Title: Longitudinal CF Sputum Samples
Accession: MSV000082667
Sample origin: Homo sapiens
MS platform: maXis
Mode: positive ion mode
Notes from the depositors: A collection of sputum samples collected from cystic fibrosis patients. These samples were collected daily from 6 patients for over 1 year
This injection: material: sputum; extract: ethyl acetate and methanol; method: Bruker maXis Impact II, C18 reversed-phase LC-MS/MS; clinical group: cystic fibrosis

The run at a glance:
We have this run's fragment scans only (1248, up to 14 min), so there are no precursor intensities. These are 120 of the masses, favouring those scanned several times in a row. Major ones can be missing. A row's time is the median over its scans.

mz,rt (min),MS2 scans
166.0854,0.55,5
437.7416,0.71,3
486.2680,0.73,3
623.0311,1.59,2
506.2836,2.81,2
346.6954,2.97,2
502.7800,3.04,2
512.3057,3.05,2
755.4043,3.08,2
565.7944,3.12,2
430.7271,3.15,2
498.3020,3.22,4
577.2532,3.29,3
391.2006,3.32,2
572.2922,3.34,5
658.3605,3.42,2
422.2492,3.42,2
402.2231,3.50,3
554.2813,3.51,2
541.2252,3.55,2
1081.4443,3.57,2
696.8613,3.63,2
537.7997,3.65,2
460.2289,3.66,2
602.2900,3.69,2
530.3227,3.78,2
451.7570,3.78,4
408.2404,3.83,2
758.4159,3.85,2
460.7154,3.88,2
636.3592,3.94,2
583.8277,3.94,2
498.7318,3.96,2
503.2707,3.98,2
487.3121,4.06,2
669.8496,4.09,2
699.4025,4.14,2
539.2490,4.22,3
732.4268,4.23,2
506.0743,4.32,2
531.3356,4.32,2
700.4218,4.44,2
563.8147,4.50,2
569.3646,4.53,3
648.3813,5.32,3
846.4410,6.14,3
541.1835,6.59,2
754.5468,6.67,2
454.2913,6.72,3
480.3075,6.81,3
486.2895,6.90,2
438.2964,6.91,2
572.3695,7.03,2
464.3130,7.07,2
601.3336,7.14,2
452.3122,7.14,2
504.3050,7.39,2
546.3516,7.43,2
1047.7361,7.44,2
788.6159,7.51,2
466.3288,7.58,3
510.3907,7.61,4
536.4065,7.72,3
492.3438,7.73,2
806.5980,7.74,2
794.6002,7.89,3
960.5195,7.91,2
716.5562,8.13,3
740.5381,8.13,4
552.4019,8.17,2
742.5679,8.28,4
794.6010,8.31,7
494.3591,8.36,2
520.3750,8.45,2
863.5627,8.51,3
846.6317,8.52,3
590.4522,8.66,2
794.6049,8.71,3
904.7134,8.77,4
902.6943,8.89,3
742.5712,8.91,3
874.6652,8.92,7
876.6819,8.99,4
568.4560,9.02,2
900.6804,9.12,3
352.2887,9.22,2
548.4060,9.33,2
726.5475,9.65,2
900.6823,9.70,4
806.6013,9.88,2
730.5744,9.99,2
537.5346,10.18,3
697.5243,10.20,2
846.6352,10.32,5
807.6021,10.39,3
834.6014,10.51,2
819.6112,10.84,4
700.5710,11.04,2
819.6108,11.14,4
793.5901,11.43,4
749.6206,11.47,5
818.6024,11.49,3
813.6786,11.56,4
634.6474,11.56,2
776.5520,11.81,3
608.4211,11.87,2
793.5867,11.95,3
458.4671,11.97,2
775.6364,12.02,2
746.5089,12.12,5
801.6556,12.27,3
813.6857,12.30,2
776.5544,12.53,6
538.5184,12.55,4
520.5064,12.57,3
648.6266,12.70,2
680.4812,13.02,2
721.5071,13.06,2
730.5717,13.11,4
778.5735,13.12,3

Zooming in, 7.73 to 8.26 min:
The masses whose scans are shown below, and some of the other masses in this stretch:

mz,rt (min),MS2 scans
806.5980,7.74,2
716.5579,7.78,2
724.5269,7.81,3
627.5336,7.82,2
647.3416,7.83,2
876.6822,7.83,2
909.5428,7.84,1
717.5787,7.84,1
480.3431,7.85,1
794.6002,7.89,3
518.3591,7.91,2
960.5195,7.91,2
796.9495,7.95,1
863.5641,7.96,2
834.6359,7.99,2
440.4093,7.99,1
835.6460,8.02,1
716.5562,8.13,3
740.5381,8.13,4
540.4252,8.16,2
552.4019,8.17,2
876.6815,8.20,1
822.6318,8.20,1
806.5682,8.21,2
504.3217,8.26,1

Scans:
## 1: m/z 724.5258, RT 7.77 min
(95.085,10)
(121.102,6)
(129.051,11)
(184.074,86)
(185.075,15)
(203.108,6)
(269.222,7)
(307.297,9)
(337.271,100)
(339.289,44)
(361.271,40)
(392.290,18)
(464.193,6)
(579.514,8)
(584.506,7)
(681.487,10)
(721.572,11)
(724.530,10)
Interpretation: Best ion formula, uncertain: C41H75NO7P+. Likely class: Glycerophospholipids.
Annotated peaks:
724.530: C41H75NO7P+ (precursor)
579.514: C40H67O2+
361.271: C23H37O3+
339.289: C21H39O3+
337.271: C21H37O3+
307.297: C21H39O+
95.085: C7H11+

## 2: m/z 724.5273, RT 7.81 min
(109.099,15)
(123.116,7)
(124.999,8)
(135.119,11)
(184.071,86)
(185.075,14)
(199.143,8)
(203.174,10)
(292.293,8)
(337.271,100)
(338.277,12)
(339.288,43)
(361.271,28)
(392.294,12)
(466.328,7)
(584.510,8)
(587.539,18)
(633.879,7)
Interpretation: Best ion formula, uncertain: C41H75NO7P+.
Annotated peaks:
587.539: C39H71O3+
584.510: C35H71NO3P+
466.328: C23H49NO6P+
392.294: C27H38NO+
361.271: C23H37O3+
339.288: C21H39O3+
337.271: C21H37O3+
124.999: C2H6O4P+
123.116: C9H15+
109.099: C8H13+

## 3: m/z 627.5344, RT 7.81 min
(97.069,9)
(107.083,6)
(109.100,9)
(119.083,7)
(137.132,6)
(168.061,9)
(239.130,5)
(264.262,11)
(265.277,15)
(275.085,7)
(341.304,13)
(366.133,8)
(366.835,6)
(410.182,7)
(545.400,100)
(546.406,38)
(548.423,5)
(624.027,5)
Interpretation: Best ion formula, uncertain: C41H71O4+. Much of the strong signal is not assigned to this ion.

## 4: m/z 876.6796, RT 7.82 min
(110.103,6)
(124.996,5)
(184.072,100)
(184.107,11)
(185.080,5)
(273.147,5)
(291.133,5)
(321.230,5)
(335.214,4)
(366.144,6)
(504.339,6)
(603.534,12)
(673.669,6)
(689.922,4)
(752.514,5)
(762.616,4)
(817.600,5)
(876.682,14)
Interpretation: Likely formula C52H94NO7P ([M+H]+, ion C52H95NO7P+).
Annotated peaks:
876.682: C52H95NO7P+ (precursor)
817.600: C49H86O7P+ (C3H9N lost)
504.339: C26H51NO6P+
366.144: C18H25NO5P+
291.133: C13H24O5P+
273.147: C17H21O3+
185.080: C9H13O4+
184.107: C6H19NO3P+

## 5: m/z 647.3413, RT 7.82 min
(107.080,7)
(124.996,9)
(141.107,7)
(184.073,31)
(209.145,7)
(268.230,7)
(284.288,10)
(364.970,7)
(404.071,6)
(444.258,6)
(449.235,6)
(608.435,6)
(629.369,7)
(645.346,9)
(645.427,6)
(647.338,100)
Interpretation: Precursor loses C8H13NO5 to 444.258. Low-mass fragments fit 107.080 C3H11N2O2+. Formula: undetermined. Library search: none.

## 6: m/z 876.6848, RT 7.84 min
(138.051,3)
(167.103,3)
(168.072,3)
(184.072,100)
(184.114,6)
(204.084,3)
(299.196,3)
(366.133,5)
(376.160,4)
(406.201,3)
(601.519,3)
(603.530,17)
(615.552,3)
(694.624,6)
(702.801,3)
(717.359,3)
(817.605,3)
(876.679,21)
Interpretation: Best ion formula, uncertain: C52H95NO7P+.
Annotated peaks:
876.679: C52H95NO7P+ (precursor)
603.530: C39H71O4+

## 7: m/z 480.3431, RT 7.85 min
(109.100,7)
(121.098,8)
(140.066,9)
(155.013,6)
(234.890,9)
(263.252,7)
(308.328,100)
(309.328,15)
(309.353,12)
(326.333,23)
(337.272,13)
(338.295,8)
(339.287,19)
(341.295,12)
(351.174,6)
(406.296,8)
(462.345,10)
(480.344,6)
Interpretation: Best ion formula, uncertain: C24H51NO6P+.
Annotated peaks:
480.344: C24H51NO6P+ (precursor)
339.287: C21H39O3+
337.272: C21H37O3+
308.328: C21H42N+
109.100: C8H13+

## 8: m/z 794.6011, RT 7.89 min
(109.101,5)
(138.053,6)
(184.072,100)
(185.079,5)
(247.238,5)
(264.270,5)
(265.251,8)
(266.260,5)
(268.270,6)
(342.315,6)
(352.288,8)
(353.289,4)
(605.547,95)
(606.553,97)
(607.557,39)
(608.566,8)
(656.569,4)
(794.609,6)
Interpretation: Best ion formula, uncertain: C46H85NO7P+. This scan alone may not settle the call.
Annotated peaks:
794.609: C46H85NO7P+ (precursor)
656.569: C39H79NO4P+
605.547: C39H73O4+
342.315: C24H40N+
265.251: C18H33O+
185.079: C9H13O4+
109.101: C8H13+

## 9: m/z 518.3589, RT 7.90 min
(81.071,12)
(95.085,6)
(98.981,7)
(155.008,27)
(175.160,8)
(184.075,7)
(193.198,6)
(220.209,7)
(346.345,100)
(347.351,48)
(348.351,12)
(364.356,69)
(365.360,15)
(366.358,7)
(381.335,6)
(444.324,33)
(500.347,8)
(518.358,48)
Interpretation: Likely formula C27H52NO6P ([M+H]+, ion C27H53NO6P+).
Annotated peaks:
518.358: C27H53NO6P+ (precursor)
500.347: C27H51NO5P+ (H2O lost)
444.324: C24H47NO4P+ (C3H6O2 lost)
381.335: C24H45O3+
364.356: C24H46NO+
346.345: C24H44N+
95.085: C7H11+

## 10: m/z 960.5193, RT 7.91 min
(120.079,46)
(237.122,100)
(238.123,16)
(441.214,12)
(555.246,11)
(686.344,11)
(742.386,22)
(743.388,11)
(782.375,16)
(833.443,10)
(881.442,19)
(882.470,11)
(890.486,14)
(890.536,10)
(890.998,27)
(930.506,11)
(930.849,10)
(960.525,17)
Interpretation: Precursor loses CH2O to 930.506, C6H6 to 882.470. Formula: undetermined. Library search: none.

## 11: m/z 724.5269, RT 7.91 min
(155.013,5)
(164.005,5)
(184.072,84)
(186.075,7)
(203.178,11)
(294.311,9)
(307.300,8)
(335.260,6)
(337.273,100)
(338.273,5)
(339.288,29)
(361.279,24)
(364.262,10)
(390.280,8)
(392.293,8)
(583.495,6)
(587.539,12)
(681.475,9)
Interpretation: Composition C41H75NO7P+; not identified further. This scan alone may not settle the call.
Annotated peaks:
587.539: C39H71O3+
392.293: C27H38NO+
364.262: C25H34NO+
339.288: C21H39O3+
337.273: C21H37O3+
203.178: C15H23+

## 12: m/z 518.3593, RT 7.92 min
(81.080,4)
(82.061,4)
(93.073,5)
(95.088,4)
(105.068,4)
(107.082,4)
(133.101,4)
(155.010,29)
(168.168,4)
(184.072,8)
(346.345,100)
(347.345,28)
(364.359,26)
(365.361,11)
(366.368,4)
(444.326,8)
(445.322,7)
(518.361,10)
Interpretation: Likely formula C27H52NO6P ([M+H]+, ion C27H53NO6P+).
Annotated peaks:
518.361: C27H53NO6P+ (precursor)
346.345: C24H44N+
155.010: C3H8O5P+
133.101: C10H13+
105.068: C8H9+

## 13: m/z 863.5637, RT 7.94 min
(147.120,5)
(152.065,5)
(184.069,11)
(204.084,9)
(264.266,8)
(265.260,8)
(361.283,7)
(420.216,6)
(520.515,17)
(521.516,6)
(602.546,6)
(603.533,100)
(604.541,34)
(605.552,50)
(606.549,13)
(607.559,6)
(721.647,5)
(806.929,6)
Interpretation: Likely formula C45H83O13P ([M+H]+, ion C45H84O13P+). Likely class: Glycerophospholipids.
Annotated peaks:
604.541: C39H72O4+•
603.533: C39H71O4+
361.283: C20H42O3P+

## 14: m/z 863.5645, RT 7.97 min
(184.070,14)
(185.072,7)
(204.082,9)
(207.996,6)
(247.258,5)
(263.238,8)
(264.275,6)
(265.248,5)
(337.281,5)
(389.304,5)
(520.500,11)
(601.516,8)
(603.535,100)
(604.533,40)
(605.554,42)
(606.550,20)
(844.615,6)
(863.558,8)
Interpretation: Likely formula C45H83O13P ([M+H]+, ion C45H84O13P+). Likely class: Glycerophospholipids.
Annotated peaks:
863.558: C45H84O13P+ (precursor)
603.535: C39H71O4+
601.516: C39H69O4+
520.500: C38H64+•
389.304: C25H41O3+

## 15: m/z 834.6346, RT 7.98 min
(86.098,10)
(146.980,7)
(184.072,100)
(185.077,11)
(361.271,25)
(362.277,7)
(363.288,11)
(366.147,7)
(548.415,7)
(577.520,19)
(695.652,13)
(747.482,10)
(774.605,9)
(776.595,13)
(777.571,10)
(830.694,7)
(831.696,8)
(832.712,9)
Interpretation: Likely formula C49H88NO7P ([M+H]+, ion C49H89NO7P+). Likely class: Glycerophospholipids.
Annotated peaks:
777.571: C46H82O7P+ (C3H7N lost)
776.595: C46H83NO6P+ (C3H6O lost)
774.605: C47H85NO5P+ (C2H4O2 lost)
577.520: C40H67NO+•
363.288: C23H39O3+
361.271: C23H37O3+

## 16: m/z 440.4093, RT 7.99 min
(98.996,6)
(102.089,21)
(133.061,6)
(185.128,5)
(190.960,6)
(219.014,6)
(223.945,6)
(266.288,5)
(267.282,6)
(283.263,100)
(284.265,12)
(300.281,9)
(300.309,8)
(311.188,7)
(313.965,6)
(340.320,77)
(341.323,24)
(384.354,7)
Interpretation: Best ion formula, uncertain: C27H54NO3+. This scan alone may not settle the call.
Annotated peaks:
340.320: C21H42NO2+
283.263: C18H35O2+

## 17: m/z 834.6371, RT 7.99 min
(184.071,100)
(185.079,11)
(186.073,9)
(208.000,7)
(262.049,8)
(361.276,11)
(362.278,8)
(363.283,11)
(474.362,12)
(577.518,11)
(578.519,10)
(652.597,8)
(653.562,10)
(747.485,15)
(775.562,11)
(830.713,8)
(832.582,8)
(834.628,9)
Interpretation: Best ion formula, uncertain: C49H89NO7P+. Likely class: Glycerophospholipids.
Annotated peaks:
834.628: C49H89NO7P+ (precursor)
775.562: C46H80O7P+ (C3H9N lost)
652.597: C44H78NO2+
578.519: C33H73NO4P+
362.278: C19H41NO3P+
361.276: C26H35N+•
185.079: C9H13O4+

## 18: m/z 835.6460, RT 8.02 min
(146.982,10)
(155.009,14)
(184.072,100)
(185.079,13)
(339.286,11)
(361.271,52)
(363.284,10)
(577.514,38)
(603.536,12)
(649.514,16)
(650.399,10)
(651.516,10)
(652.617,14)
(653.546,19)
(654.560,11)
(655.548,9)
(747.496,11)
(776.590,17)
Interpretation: A weak lead: PS O-39:1, C45H88NO9P, [M+NH4]+. This scan alone may not settle the call.
Annotated peaks:
654.560: C39H76NO6+
652.617: C41H82NO4+
649.514: C36H74O7P+
361.271: C23H37O3+
339.286: C21H39O3+
185.079: C9H13O4+
146.982: C4H4O4P+

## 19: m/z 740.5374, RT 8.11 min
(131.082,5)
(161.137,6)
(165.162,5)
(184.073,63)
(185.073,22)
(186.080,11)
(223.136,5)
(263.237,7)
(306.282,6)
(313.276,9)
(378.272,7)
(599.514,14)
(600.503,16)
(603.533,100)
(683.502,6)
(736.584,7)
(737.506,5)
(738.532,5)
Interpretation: Precursor loses C2H8NO4P to 599.514. Low-mass fragments fit 161.137 C6H17N4O+. Formula: undetermined. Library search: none.

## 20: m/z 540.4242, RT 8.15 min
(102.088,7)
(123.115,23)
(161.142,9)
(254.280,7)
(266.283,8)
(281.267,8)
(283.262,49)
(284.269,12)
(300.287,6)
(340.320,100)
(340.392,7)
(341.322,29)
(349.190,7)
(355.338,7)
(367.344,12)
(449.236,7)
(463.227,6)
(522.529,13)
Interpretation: Likely formula C31H57NO6 ([M+H]+, ion C31H58NO6+).
Possible structures for C31H57NO6 [M+H]+ (probability):
23% CCCCCCCCCCCCCCCC(=O)OCCN1C(C)(C)CC(OC(=O)CCC(=O)O)CC1(C)C (in silico)
77% not listed
Annotated peaks:
340.392: C23H50N+
340.320: C21H42NO2+
300.287: C18H38NO2+
283.262: C18H35O2+
266.283: C18H36N+
123.115: C9H15+

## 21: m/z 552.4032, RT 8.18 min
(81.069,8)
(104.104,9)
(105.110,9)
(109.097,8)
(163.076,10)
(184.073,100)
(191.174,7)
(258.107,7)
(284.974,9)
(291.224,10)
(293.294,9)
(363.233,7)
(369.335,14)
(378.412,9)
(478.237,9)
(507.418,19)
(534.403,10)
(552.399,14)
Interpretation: Likely formula C28H58NO7P ([M+H]+, ion C28H59NO7P+).
Annotated peaks:
552.399: C28H59NO7P+ (precursor)
369.335: C23H45O3+
258.107: C8H21NO6P+
81.069: C6H9+

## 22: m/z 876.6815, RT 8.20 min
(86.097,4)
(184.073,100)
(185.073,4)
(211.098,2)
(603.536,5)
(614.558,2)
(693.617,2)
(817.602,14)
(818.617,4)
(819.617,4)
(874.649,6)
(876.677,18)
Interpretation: Probably PC O-44:6, C52H94NO7P, as [M+H]+.
Annotated peaks:
876.677: C52H95NO7P+ (precursor)
819.617: C49H88O7P+ (C3H7N lost)
817.602: C49H86O7P+ (C3H9N lost)

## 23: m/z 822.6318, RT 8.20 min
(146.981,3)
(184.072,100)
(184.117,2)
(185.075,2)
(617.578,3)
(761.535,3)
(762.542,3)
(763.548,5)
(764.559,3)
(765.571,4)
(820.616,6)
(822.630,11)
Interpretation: A weak lead: PC O-40:5, C48H88NO7P, [M+H]+. This scan alone may not settle the call.

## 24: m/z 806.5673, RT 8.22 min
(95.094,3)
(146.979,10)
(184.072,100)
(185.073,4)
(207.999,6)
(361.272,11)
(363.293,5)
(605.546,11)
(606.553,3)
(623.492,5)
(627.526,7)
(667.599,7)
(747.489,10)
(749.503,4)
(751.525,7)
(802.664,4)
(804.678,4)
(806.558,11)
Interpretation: Likely formula C46H80NO8P ([M+H]+, ion C46H81NO8P+). This scan alone may not settle the call.
Annotated peaks:
806.558: C46H81NO8P+ (precursor)
751.525: C43H76O8P+ (C3H5N lost)
749.503: C43H74O8P+ (C3H7N lost)
747.489: C43H72O8P+ (C3H9N lost)
667.599: C45H79O3+
605.546: C39H73O4+
361.272: C23H37O3+
207.999: C5H7NO6P+

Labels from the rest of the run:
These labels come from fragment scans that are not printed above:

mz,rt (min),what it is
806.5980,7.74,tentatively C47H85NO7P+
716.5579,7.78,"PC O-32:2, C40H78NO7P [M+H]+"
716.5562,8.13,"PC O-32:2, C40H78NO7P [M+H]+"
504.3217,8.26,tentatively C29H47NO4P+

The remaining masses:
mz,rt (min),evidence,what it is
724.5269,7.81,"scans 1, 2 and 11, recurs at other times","tentatively C41H75NO7P+ (perhaps background, or a peak's tail)"
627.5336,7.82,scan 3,tentatively C41H71O4+ (the spectrum may be mixed)
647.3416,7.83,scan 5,no label
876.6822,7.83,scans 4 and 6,probably C52H94NO7P [M+H]+
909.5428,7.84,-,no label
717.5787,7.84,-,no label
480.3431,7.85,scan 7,tentatively C24H51NO6P+
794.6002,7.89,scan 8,tentatively C46H85NO7P+
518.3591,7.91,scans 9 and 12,probably C27H52NO6P [M+H]+
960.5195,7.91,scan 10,no label
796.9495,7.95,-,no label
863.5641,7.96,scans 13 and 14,probably C45H83O13P [M+H]+
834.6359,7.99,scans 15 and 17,probably C49H88NO7P [M+H]+
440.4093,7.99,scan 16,tentatively C27H54NO3+
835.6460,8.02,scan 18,"tentatively PS O-39:1, C45H88NO9P [M+NH4]+"
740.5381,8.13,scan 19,no label
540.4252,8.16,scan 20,probably C31H57NO6 [M+H]+
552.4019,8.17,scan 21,probably C28H58NO7P [M+H]+
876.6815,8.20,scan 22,"likely PC O-44:6, C52H94NO7P [M+H]+"
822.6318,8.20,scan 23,"tentatively PC O-40:5, C48H88NO7P [M+H]+"
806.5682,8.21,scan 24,probably C46H80NO8P [M+H]+